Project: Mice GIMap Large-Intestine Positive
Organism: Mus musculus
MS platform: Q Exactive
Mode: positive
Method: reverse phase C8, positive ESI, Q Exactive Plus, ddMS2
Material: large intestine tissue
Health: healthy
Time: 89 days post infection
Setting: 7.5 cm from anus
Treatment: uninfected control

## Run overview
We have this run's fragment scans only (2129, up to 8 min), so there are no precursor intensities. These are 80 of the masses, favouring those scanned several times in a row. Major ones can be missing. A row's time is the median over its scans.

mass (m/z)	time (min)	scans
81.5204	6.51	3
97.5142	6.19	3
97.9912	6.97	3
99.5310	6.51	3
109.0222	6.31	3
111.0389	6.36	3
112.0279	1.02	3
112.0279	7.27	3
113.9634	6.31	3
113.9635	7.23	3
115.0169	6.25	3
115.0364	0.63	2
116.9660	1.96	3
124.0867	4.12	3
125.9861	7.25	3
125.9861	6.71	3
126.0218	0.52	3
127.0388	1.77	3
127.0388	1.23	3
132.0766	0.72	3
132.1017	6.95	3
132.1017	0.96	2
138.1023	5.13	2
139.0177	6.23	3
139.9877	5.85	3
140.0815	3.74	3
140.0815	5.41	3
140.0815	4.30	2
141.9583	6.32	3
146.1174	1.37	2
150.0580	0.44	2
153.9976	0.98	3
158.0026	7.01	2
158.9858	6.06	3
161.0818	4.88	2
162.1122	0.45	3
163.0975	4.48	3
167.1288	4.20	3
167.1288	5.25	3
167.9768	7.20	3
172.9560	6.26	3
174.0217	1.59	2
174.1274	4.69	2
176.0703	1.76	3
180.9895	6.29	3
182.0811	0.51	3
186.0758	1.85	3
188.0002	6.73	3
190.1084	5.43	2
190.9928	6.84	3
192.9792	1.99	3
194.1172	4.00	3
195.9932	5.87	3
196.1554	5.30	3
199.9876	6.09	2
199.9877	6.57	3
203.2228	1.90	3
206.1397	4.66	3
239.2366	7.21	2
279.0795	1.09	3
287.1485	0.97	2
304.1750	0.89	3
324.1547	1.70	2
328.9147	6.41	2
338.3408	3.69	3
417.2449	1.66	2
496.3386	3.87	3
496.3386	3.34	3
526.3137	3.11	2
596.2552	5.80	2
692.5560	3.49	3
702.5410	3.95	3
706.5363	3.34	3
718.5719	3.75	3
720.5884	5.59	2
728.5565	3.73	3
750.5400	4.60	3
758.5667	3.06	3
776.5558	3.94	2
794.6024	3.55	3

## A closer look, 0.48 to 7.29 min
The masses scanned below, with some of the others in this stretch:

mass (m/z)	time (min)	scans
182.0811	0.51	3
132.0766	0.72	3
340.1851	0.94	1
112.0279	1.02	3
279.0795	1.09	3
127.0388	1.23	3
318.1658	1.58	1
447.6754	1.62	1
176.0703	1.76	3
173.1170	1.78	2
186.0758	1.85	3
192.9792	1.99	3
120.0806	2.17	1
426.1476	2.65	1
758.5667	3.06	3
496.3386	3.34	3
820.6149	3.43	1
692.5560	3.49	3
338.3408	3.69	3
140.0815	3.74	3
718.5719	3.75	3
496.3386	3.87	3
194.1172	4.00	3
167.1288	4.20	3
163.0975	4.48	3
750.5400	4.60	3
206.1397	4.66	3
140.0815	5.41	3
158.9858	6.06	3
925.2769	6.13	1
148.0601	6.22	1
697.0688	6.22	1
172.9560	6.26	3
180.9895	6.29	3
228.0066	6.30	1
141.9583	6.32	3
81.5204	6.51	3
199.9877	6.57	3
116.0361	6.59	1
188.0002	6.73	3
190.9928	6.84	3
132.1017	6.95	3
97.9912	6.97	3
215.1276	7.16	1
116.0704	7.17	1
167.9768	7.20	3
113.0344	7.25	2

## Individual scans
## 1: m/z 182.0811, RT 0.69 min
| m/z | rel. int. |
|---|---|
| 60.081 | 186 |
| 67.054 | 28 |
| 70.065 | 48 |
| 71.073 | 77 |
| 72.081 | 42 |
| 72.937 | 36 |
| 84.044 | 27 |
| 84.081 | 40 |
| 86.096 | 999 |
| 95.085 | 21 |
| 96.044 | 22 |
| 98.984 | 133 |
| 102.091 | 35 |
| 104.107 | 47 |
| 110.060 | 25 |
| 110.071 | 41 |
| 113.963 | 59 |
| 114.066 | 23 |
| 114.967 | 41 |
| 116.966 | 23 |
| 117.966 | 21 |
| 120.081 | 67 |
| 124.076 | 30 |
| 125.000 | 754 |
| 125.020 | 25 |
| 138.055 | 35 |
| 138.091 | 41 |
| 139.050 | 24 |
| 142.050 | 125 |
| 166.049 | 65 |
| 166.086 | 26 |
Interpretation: Tentative composition C9H12NO3+. The call may need more than this one scan.

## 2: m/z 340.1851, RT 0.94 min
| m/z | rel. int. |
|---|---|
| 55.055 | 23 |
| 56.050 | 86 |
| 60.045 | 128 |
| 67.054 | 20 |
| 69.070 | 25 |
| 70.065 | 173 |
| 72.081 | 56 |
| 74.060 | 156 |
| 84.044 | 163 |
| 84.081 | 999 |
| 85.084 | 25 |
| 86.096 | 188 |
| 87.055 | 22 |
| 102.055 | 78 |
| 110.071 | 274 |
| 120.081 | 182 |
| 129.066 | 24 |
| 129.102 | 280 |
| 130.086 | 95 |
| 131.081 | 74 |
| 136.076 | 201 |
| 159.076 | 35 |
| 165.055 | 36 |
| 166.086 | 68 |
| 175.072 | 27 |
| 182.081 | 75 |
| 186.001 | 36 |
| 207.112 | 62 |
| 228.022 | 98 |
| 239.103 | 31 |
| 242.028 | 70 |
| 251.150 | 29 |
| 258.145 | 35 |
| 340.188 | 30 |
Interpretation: By mass alone: 136.076 C8H10NO+, 131.081 C5H11N2O2+, 130.086 C6H12NO2+, 129.102 C6H13N2O+, 120.081 C8H10N+, 110.071 C5H8N3+, 102.055 C4H8NO2+, 86.096 C5H12N+, 84.081 C5H10N+, 84.044 C4H6NO+, 74.060 C3H8NO+, 72.081 C4H10N+, 70.065 C4H8N+, 60.045 C2H6NO+, 56.050 C3H6N+. Often a marker: 136.076 (tyrosine immonium), 120.081 (phenylalanine immonium), 110.071 (histidine immonium); isomers are possible.

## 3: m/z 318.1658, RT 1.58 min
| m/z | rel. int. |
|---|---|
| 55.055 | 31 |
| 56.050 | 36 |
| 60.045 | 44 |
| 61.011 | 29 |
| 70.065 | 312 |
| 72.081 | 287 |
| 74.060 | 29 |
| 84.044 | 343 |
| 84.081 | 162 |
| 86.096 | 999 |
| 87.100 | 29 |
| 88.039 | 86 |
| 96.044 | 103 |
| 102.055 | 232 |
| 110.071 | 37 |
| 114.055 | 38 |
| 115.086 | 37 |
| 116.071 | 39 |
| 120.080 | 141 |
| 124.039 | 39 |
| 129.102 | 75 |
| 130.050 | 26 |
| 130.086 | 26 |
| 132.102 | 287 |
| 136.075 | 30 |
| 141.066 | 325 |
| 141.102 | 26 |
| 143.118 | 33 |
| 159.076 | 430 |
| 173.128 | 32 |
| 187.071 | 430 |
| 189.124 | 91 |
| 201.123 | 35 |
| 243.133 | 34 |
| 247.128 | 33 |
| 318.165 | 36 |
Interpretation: Tentatively Gly-Glu-Leu, CC(C)CC(NC(=O)C(CCC(=O)O)NC(=O)CN)C(=O)O or a related isomer (C13H23N3O6, [M+H]+). Estimated probability 0.50. Class: Carboxylic acids and derivatives.
Structure candidates for C13H23N3O6 [M+H]+, most likely first: Gly-Glu-Leu, CC(C)CC(NC(=O)C(CCC(=O)O)NC(=O)CN)C(=O)O: 0.33; Gly-Glu-Ile, CCC(C)C(NC(=O)C(CCC(=O)O)NC(=O)CN)C(=O)O: 0.09; none of these: 0.58
Peak formulas, by exact mass: 318.165: C13H24N3O6+ precursor; 189.124: C8H17N2O3+; 187.071: C7H11N2O4+; 159.076: C6H11N2O3+; 141.066: C6H9N2O2+; 132.102: C6H14NO2+; 129.102: C6H13N2O+; 120.080: C8H10N+; 102.055: C4H8NO2+; 96.044: C5H6NO+; 88.039: C3H6NO2+; 86.096: C5H12N+; 84.081: C5H10N+; 84.044: C4H6NO+; 72.081: C4H10N+; 70.065: C4H8N+; 60.045: C2H6NO+

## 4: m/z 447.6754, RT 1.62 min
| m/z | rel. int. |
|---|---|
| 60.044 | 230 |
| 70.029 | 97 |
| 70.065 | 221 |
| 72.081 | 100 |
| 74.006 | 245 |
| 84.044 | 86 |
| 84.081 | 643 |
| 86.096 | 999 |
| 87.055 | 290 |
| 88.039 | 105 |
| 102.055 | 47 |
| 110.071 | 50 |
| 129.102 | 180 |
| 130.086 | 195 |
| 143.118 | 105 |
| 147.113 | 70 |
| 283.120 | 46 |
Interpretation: By mass alone: 147.113 C6H15N2O2+, 143.118 C7H15N2O+, 130.086 C6H12NO2+, 129.102 C6H13N2O+, 88.039 C3H6NO2+, 87.055 C3H7N2O+, 86.096 C5H12N+, 84.081 C5H10N+, 84.044 C4H6NO+, 72.081 C4H10N+, 70.065 C4H8N+, 70.029 C3H4NO+, 60.044 C2H6NO+. Often a marker: 86.096 (leucine or isoleucine immonium), 84.081 (lysine or pipecolate immonium), 70.065 (proline immonium); isomers are possible.

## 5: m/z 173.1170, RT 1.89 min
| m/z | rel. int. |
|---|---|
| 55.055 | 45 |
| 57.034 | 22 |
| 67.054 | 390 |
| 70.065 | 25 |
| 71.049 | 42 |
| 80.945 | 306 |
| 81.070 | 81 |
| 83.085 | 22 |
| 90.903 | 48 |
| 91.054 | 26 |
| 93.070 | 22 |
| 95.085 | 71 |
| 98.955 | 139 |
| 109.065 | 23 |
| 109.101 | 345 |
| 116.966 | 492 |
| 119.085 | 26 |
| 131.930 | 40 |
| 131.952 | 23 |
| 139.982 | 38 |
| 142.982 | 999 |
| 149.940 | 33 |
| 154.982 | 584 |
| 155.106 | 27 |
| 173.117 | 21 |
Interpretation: Ion C9H17O3+, likely [M+H]+ of C9H16O3; structure open. Some main peaks are unassigned, so the spectrum may be mixed.

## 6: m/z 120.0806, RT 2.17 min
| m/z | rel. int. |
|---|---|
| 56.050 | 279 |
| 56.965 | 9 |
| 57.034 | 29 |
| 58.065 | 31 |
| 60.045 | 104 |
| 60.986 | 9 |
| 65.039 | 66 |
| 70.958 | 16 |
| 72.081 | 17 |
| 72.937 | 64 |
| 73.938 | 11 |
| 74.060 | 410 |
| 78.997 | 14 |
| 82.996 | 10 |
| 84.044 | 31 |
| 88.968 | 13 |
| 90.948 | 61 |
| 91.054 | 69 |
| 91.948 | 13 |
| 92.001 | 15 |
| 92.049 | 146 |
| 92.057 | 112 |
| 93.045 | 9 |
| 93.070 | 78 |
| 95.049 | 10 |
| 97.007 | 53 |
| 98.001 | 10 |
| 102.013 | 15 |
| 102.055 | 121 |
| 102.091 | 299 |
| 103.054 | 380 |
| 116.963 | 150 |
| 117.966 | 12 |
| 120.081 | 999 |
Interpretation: Composition C8H10N+; not identified further.

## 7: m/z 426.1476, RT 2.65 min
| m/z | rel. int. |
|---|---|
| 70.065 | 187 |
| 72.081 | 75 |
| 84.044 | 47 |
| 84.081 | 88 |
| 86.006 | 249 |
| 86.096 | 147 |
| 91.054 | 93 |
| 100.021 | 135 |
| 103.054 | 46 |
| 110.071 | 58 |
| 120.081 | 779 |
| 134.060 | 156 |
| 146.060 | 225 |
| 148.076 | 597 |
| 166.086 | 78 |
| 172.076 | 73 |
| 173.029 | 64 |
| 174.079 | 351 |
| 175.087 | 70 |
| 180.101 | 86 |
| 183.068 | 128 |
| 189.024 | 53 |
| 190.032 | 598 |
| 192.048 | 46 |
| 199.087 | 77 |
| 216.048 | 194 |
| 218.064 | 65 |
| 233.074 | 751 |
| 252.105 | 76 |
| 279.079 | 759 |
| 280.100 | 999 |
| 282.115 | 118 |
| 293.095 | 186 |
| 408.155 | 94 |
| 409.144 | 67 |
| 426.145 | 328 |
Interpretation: Ion C22H24N3O4S+, likely [M+H]+ of C22H23N3O4S; structure open. Estimated probability 0.84.
Structure candidates for C22H23N3O4S [M+H]+, most likely first: O=C(O)C(Cc1ccccc1)NC(=O)C1CSC(Cc2c[nH]c3ccc(O)cc23)N1 (in silico): 0.21; none of these: 0.79
Peak formulas, by exact mass: 426.145: C22H24N3O4S+ precursor; 293.095: C14H17N2O3S+; 282.115: C14H20NO3S+; 280.100: C14H18NO3S+; 252.105: C13H18NO2S+; 233.074: C12H13N2OS+; 218.064: C12H12NOS+; 216.048: C12H10NOS+; 199.087: C12H11N2O+; 192.048: C10H10NOS+; 190.032: C10H8NOS+; 183.068: C6H15O4S+; 180.101: C10H14NO2+; 175.087: C10H11N2O+; 174.079: C10H10N2O+•; 172.076: C11H10NO+; 166.086: C9H12NO2+; 148.076: C9H10NO+; 146.060: C9H8NO+; 134.060: C8H8NO+; 120.081: C8H10N+; 110.071: C5H8N3+; 103.054: C8H7+; 100.021: C4H6NS+; 91.054: C7H7+; 86.096: C5H12N+; 86.006: C3H4NS+; 84.081: C5H10N+; 84.044: C4H6NO+; 72.081: C4H10N+; 70.065: C4H8N+

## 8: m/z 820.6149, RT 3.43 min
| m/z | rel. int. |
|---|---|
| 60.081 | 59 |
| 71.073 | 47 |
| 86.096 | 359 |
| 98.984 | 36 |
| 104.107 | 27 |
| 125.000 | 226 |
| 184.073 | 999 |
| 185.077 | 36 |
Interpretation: By mass alone: 86.096 C5H12N+, 60.081 C3H10N+.

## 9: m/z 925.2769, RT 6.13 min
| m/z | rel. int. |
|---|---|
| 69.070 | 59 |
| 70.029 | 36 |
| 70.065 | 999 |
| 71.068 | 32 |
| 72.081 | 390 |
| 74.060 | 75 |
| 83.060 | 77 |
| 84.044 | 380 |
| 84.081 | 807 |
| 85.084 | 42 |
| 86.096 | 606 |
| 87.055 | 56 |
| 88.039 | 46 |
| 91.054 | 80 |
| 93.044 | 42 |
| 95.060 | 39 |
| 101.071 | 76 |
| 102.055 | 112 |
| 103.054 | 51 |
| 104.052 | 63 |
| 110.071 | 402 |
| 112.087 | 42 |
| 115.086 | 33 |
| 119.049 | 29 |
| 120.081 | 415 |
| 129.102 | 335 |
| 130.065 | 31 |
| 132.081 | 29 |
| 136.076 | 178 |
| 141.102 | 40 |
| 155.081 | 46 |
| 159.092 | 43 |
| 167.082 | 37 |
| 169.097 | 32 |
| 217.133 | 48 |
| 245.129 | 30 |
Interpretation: By mass alone: 136.076 C8H10NO+, 129.102 C6H13N2O+, 120.081 C8H10N+, 110.071 C5H8N3+, 103.054 C8H7+, 102.055 C4H8NO2+, 101.071 C4H9N2O+, 91.054 C7H7+, 87.055 C3H7N2O+, 86.096 C5H12N+, 84.081 C5H10N+, 84.044 C4H6NO+, 83.060 C4H7N2+, 74.060 C3H8NO+, 72.081 C4H10N+, 70.065 C4H8N+, 69.070 C5H9+. Often a marker: 136.076 (tyrosine immonium), 120.081 (phenylalanine immonium), 110.071 (histidine immonium); isomers are possible.

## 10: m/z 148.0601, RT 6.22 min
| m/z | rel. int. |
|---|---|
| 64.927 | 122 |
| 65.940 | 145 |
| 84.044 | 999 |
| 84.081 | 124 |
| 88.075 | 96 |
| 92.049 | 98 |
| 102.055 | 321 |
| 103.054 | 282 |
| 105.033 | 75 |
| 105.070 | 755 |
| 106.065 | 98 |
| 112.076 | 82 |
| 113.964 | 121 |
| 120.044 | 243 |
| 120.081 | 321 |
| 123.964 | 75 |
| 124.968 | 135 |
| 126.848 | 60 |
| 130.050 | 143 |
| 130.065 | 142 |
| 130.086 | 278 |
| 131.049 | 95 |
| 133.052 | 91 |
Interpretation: Ion C5H10NO4+, likely [M+H]+ of C5H9NO4; structure open.

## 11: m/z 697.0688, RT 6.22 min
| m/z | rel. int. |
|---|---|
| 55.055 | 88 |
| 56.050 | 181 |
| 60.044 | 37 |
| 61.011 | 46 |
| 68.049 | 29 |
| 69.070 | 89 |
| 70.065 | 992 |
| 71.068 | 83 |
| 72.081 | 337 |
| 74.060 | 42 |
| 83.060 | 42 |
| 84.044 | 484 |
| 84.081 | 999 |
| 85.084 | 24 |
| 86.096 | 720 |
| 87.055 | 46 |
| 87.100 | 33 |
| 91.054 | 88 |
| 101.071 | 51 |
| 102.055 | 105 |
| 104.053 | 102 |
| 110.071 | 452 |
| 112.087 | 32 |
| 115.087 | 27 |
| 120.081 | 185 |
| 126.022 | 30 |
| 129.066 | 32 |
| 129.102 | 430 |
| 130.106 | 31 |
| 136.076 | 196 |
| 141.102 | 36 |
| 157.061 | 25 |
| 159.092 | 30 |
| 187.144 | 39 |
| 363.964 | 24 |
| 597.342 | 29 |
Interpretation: By mass alone: 136.076 C8H10NO+, 129.102 C6H13N2O+, 120.081 C8H10N+, 110.071 C5H8N3+, 102.055 C4H8NO2+, 101.071 C4H9N2O+, 91.054 C7H7+, 86.096 C5H12N+, 84.081 C5H10N+, 84.044 C4H6NO+, 72.081 C4H10N+, 70.065 C4H8N+, 69.070 C5H9+, 56.050 C3H6N+, 55.055 C4H7+. Often a marker: 136.076 (tyrosine immonium), 120.081 (phenylalanine immonium), 110.071 (histidine immonium); isomers are possible.

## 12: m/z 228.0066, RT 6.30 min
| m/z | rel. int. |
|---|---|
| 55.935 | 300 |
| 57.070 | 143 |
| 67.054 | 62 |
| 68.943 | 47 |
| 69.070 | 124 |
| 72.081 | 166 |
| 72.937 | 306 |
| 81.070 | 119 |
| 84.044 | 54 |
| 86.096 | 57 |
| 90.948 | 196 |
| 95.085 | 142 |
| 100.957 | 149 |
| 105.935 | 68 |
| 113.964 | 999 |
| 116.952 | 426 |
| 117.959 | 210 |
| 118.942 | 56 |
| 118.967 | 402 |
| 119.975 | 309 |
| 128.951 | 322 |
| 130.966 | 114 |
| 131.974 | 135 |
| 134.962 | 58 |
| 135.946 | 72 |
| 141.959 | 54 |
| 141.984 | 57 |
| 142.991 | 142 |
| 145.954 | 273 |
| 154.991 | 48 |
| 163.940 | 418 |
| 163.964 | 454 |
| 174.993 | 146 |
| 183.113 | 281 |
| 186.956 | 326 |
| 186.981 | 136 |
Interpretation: Likely inorganic or metal-containing ion. Estimated probability 0.65.

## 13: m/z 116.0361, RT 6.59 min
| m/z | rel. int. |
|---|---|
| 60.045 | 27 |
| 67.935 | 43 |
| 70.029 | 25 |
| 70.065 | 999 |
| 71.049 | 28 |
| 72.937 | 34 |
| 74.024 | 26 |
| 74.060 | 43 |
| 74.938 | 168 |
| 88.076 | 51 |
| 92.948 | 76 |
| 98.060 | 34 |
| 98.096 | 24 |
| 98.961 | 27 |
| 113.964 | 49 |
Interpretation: Tentative composition C4H6NO3+. Some main peaks are unassigned, so the spectrum may be mixed.

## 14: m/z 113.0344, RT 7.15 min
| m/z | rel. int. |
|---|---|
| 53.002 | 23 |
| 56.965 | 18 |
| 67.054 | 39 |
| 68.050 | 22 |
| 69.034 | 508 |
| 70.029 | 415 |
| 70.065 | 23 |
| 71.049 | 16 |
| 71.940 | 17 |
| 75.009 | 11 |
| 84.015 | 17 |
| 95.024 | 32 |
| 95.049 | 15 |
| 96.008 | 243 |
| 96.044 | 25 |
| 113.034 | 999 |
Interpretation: Composition C4H5N2O2+; not identified further. Estimated probability 1.00. Class: Diazines.
Peak formulas, by exact mass: 113.034: C4H5N2O2+ precursor; 96.008: C4H2NO2+ (NH3 lost); 95.024: C4H3N2O+ (H2O lost); 70.029: C3H4NO+ (HNCO lost); 53.002: C3HO+ (CH4N2O lost)

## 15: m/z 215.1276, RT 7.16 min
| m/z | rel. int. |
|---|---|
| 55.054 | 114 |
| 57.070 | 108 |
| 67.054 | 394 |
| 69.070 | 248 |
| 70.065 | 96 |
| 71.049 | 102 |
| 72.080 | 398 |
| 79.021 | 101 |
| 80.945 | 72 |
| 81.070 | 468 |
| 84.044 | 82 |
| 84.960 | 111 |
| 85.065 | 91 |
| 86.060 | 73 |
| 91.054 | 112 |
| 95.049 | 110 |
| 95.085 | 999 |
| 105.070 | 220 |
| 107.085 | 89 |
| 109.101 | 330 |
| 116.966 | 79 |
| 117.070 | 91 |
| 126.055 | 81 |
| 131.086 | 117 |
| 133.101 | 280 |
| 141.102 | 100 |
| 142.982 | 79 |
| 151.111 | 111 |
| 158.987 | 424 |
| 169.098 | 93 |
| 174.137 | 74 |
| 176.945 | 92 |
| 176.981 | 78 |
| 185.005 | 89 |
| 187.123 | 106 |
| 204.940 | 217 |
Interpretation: Ion C11H19O4+, likely [M+H]+ of C11H18O4; structure open. Estimated probability 0.72.
Peak formulas, by exact mass: 151.111: C10H15O+ (CH2O2 + H2O lost); 133.101: C10H13+; 131.086: C10H11+; 117.070: C9H9+; 109.101: C8H13+; 107.085: C8H11+; 105.070: C8H9+; 95.085: C7H11+; 95.049: C6H7O+; 91.054: C7H7+; 85.065: C5H9O+; 81.070: C6H9+; 71.049: C4H7O+; 69.070: C5H9+; 67.054: C5H7+; 57.070: C4H9+; 55.054: C4H7+

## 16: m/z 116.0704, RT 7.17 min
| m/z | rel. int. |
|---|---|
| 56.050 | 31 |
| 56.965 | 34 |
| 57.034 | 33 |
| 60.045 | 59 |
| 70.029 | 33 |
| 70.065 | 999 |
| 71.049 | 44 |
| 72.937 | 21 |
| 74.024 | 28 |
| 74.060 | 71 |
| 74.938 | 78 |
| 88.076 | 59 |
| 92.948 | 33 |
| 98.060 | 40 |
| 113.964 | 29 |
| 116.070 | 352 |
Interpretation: Ion C5H10NO2+, likely [M+H]+ of C5H9NO2; structure open. Estimated probability 0.87.
Structure candidates for C5H9NO2 [M+H]+, most likely first: Proline, O=C(O)C1CCCN1: 0.23; 4-iminopentanoic acid, CC(=N)CCC(=O)O: 0.06; none of these: 0.71
Peak formulas, by exact mass: 116.070: C5H10NO2+ precursor; 98.060: C5H8NO+ (H2O lost); 88.076: C4H10NO+ (CO lost); 74.060: C3H8NO+ (C2H2O lost); 71.049: C4H7O+ (CH3NO lost); 70.065: C4H8N+ (CH2O2 lost); 60.045: C2H6NO+ (C3H4O lost)

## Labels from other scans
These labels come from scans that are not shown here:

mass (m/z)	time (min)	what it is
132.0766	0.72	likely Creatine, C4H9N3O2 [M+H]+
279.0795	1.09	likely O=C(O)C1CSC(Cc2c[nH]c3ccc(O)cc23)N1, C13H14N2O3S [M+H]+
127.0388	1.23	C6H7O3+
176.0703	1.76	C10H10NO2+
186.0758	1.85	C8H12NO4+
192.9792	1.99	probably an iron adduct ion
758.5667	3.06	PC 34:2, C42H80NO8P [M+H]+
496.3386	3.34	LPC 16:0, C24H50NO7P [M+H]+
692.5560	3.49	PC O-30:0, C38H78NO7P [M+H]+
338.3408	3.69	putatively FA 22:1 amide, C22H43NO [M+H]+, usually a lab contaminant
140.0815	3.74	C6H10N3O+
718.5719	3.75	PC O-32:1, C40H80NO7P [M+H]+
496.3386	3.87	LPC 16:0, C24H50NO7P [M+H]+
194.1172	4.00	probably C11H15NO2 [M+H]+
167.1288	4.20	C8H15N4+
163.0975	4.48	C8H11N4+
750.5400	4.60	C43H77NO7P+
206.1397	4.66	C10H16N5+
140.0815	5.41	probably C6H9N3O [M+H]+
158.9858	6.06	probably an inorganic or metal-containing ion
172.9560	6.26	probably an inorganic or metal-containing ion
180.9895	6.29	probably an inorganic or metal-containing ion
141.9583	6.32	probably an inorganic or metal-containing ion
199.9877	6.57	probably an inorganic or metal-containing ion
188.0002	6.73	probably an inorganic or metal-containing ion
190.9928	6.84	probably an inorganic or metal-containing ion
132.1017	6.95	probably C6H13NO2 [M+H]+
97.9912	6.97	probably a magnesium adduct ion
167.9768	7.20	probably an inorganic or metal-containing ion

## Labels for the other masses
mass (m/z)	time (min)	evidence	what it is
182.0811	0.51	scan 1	tentatively C9H12NO3+
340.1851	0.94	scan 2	unassigned
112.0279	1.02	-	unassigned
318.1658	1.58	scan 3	tentatively Gly-Glu-Leu or an isomer, C13H23N3O6 [M+H]+
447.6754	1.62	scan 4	unassigned
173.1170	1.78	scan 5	probably C9H16O3 [M+H]+ (the spectrum may be mixed)
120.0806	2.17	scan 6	probably C8H10N+
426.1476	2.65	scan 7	probably C22H23N3O4S [M+H]+
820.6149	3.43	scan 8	unassigned
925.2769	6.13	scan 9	unassigned
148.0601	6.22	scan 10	probably C5H9NO4 [M+H]+
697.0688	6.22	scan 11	unassigned
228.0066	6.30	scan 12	probably an inorganic or metal-containing ion
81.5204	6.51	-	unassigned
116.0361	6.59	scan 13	tentatively C4H6NO3+ (the spectrum may be mixed)
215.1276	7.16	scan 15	probably C11H18O4 [M+H]+
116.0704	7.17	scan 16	probably C5H9NO2 [M+H]+
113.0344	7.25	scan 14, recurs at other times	C4H5N2O2+ (perhaps background, or a peak's tail)